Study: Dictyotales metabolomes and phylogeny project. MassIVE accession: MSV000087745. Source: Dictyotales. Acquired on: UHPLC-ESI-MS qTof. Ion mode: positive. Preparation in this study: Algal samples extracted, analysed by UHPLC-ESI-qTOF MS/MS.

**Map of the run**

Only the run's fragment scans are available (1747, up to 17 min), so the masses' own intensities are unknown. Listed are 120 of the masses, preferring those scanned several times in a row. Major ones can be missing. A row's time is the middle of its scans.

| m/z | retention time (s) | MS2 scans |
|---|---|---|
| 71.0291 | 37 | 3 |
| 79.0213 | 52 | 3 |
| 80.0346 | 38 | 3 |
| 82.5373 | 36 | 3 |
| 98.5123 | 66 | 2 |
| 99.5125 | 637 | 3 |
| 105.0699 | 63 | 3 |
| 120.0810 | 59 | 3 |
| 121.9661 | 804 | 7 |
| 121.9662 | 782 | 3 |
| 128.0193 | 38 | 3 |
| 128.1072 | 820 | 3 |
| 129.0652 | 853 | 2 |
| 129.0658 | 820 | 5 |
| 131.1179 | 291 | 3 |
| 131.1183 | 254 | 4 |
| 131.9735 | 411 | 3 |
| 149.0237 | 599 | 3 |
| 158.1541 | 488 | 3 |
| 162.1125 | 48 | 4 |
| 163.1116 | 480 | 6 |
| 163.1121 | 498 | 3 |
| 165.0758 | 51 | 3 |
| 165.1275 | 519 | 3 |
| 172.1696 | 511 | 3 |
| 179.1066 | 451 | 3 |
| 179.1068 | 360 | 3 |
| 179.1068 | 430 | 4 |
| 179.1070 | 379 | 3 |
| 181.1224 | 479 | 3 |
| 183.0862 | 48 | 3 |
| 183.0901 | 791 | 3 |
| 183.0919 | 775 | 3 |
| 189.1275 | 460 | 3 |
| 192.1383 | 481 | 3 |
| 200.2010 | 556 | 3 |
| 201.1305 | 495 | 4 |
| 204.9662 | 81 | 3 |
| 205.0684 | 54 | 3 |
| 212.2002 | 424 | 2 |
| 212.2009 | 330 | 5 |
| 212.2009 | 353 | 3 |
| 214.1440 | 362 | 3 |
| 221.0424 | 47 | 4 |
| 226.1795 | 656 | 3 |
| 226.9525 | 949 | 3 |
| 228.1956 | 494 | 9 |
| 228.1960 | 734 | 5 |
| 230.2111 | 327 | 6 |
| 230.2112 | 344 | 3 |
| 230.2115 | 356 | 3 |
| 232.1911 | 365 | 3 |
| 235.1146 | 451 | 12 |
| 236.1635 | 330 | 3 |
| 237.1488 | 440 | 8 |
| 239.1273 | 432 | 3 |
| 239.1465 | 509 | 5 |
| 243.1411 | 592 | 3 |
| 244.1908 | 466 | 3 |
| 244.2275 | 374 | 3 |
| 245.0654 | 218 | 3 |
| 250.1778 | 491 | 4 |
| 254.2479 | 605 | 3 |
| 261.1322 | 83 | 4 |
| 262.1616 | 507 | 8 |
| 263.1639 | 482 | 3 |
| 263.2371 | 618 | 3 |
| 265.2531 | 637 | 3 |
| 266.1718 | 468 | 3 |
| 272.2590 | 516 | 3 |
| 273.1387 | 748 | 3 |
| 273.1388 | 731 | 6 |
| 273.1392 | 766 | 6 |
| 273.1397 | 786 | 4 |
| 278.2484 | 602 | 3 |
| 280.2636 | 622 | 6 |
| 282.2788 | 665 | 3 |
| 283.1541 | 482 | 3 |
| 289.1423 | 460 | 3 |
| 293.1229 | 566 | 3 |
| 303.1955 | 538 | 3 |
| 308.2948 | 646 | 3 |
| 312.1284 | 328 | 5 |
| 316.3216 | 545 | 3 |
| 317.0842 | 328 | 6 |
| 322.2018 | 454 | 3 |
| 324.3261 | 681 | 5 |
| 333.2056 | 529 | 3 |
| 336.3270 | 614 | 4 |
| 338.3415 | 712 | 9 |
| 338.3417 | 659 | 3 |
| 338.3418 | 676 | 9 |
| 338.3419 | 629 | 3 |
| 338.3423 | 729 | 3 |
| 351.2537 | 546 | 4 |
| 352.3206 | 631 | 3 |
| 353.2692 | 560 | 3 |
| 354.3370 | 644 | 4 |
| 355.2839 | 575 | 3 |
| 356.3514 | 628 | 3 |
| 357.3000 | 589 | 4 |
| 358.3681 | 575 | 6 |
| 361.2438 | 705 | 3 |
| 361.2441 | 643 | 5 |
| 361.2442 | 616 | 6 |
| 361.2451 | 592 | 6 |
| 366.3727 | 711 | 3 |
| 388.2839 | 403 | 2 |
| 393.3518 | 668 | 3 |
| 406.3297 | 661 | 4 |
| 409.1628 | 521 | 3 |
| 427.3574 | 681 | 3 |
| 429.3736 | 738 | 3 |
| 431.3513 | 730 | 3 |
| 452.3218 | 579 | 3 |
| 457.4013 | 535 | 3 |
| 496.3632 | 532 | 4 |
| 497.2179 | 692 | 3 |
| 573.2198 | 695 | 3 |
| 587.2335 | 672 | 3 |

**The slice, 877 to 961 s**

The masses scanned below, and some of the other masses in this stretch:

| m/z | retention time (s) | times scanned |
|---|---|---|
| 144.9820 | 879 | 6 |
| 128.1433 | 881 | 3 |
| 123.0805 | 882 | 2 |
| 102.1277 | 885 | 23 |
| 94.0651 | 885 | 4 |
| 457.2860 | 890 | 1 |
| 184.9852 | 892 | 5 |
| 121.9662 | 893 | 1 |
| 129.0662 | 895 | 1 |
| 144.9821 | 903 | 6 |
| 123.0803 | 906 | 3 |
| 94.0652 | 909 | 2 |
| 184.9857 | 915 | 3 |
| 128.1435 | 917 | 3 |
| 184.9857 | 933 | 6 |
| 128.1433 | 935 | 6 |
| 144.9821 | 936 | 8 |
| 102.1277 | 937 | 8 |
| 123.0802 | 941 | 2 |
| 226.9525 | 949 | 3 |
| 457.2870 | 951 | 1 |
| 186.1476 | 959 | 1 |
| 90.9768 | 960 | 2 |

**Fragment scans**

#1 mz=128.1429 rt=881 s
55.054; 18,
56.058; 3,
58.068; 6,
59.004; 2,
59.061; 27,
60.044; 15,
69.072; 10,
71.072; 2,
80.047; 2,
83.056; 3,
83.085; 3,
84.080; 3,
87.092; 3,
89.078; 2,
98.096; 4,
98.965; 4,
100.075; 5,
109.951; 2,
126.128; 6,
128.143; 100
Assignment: The ion is C8H18N+. A better scan would help confirm this.

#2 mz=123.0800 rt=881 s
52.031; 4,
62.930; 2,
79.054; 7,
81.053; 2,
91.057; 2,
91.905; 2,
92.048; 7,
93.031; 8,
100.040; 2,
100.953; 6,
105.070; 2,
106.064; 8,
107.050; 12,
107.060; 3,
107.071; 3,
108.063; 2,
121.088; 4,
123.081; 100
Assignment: Tentative composition C8H11O+.

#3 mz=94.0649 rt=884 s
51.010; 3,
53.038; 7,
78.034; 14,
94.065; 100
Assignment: The ion is C6H8N+. Confidence 1.00.

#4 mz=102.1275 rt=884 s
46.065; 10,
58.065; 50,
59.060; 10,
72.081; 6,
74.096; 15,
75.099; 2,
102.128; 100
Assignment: Likely Triethylamine, CCN(CC)CC (C6H15N, [M+H]+). Confidence 0.82. Class: Organonitrogen compounds.
Possible structures for C6H15N [M+H]+ (probability):
Triethylamine, CCN(CC)CC, p=82%
something else, p=18%

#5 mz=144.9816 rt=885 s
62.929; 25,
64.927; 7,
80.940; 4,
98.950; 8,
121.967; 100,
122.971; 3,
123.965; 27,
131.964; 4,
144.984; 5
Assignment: Reads as inorganic or metal-containing ion. Confidence 0.80.

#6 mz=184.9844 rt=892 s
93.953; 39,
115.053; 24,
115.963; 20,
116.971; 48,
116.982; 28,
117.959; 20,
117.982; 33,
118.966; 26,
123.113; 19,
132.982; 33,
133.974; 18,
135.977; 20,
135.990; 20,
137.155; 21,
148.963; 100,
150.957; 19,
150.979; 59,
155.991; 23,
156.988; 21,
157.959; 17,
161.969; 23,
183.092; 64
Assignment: Reads as inorganic or metal-containing ion. Confidence 0.65.

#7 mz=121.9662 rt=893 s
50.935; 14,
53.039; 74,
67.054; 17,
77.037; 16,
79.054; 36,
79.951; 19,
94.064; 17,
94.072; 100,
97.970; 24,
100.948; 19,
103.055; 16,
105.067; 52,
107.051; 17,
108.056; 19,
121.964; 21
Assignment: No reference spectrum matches. No formula scored well.

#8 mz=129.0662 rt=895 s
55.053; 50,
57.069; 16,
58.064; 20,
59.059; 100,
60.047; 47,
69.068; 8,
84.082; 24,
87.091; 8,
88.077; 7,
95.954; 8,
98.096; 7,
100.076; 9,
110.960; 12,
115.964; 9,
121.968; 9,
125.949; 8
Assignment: The ion is C5H9N2O2+. A better scan would help confirm this.

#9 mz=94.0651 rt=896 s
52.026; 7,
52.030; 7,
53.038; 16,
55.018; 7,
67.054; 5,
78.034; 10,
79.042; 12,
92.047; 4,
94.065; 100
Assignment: The ion is C6H8N+. Confidence 0.92.

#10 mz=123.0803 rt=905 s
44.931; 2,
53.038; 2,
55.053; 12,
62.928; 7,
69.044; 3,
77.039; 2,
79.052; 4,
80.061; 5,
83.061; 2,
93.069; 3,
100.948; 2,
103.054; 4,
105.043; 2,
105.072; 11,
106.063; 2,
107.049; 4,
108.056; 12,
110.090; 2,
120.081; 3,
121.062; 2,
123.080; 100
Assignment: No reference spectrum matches. No formula scored well. Precursor loses CH2O to 93.069, C2H6O to 77.039. Small ions: 107.049 C7H7O+, 83.061 C4H7N2+, 77.039 C6H5+, 69.044 C3H5N2+.

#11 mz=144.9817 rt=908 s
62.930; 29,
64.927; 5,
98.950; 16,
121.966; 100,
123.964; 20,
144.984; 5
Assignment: Reads as inorganic or metal-containing ion. Confidence 0.80.

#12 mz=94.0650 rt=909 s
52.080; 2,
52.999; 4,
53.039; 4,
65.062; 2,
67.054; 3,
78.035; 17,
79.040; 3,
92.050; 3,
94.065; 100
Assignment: C6H8N+; most likely C6H7N as [M+H]+. No structure assigned. A better scan would help confirm this. Confidence 0.92.
Possible structures (probability):
2-Methylpyridine, Cc1ccccn1 as [M+H]+, p=22%
N-Methylpyridinium, C[n+]1ccccc1 as [M]+, p=12%
4-Methylpyridine, Cc1ccncc1 as [M+H]+, p=6%
3-Methylpyridine, Cc1cccnc1 as [M+H]+, p=4%
something else, p=56%

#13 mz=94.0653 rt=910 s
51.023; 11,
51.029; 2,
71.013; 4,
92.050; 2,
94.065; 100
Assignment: The ion is C6H8N+. Confidence 0.92.

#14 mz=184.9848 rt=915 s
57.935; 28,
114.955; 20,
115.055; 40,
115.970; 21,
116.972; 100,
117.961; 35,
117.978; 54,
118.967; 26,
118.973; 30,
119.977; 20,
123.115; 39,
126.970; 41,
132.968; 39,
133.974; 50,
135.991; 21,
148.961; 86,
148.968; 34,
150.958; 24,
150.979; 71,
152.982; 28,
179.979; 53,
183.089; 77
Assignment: Reads as inorganic or metal-containing ion. Confidence 0.65.

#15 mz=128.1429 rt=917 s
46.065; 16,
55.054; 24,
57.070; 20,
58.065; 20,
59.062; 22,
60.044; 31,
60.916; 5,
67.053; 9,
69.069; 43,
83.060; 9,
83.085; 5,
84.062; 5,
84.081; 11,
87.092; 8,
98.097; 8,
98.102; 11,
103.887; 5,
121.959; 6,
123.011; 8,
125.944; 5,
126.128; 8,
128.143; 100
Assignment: C8H18N+; most likely C8H17N as [M+H]+. No structure assigned. Confidence 0.92.

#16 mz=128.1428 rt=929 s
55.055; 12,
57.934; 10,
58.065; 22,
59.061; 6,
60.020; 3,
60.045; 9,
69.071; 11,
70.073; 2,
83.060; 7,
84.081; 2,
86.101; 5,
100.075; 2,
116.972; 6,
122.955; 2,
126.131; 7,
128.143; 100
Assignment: The ion is C8H18N+. A better scan would help confirm this.

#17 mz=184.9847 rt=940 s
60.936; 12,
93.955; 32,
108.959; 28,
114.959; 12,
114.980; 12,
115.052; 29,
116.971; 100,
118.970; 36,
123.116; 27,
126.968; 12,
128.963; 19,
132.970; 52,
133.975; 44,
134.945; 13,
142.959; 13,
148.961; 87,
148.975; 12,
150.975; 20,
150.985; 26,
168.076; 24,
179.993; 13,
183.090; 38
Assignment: Reads as inorganic or metal-containing ion. Confidence 0.65.

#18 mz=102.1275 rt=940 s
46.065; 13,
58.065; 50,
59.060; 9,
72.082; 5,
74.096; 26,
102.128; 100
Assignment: Likely Triethylamine, CCN(CC)CC (C6H15N, [M+H]+). Confidence 0.82. Class: Organonitrogen compounds.
Possible structures for C6H15N [M+H]+ (probability):
Triethylamine, CCN(CC)CC, p=82%
something else, p=18%

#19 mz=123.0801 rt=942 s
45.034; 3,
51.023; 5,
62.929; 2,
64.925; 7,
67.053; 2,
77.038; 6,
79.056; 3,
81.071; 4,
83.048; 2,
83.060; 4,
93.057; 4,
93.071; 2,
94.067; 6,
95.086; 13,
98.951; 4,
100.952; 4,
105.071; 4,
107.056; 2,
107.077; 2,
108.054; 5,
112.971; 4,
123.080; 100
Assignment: The ion is C8H11O+.

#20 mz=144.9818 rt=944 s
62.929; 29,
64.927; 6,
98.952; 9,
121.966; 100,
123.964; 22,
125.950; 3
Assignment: Reads as inorganic or metal-containing ion. Confidence 0.80.

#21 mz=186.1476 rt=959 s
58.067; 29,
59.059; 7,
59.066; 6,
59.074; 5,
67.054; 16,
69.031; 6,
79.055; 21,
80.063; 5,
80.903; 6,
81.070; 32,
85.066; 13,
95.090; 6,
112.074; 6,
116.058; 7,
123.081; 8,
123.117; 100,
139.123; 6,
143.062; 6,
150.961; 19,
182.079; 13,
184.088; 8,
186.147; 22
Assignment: Tentative composition C10H20NO2+. Confidence 0.57.

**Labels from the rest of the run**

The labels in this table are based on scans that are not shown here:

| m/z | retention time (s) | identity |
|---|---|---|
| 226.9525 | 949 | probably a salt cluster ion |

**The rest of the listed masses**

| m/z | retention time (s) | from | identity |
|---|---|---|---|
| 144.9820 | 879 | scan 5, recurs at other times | probably an inorganic or metal-containing ion (perhaps background, or a peak's tail) |
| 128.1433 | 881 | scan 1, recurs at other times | probably C8H18N+ (perhaps background, or a peak's tail) |
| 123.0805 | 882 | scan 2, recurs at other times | tentatively C8H11O+ (perhaps background, or a peak's tail) |
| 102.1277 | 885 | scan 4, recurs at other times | likely Triethylamine, C6H15N [M+H]+, usually a lab contaminant (perhaps background, or a peak's tail) |
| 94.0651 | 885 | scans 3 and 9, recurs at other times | C6H8N+ (perhaps background, or a peak's tail) |
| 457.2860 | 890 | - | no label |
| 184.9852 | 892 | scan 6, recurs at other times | probably an inorganic or metal-containing ion (perhaps background, or a peak's tail) |
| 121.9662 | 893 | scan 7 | no label |
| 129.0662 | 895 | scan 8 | probably C5H9N2O2+ |
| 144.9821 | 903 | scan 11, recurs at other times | probably an inorganic or metal-containing ion (perhaps background, or a peak's tail) |
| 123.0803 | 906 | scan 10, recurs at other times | no label (perhaps background, or a peak's tail) |
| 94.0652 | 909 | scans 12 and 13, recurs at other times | probably C6H7N [M+H]+ (perhaps background, or a peak's tail) |
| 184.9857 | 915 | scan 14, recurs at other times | probably an inorganic or metal-containing ion (perhaps background, or a peak's tail) |
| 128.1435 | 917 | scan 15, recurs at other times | probably C8H17N [M+H]+ (perhaps background, or a peak's tail) |
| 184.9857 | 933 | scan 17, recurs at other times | probably an inorganic or metal-containing ion (perhaps background, or a peak's tail) |
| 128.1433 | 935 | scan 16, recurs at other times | probably C8H18N+ (perhaps background, or a peak's tail) |
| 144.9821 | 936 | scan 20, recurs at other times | probably an inorganic or metal-containing ion (perhaps background, or a peak's tail) |
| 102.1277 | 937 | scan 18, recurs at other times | likely Triethylamine, C6H15N [M+H]+, usually a lab contaminant (perhaps background, or a peak's tail) |
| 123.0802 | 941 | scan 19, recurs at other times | probably C8H11O+ (perhaps background, or a peak's tail) |
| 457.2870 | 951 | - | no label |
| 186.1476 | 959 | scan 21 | tentatively C10H20NO2+ |
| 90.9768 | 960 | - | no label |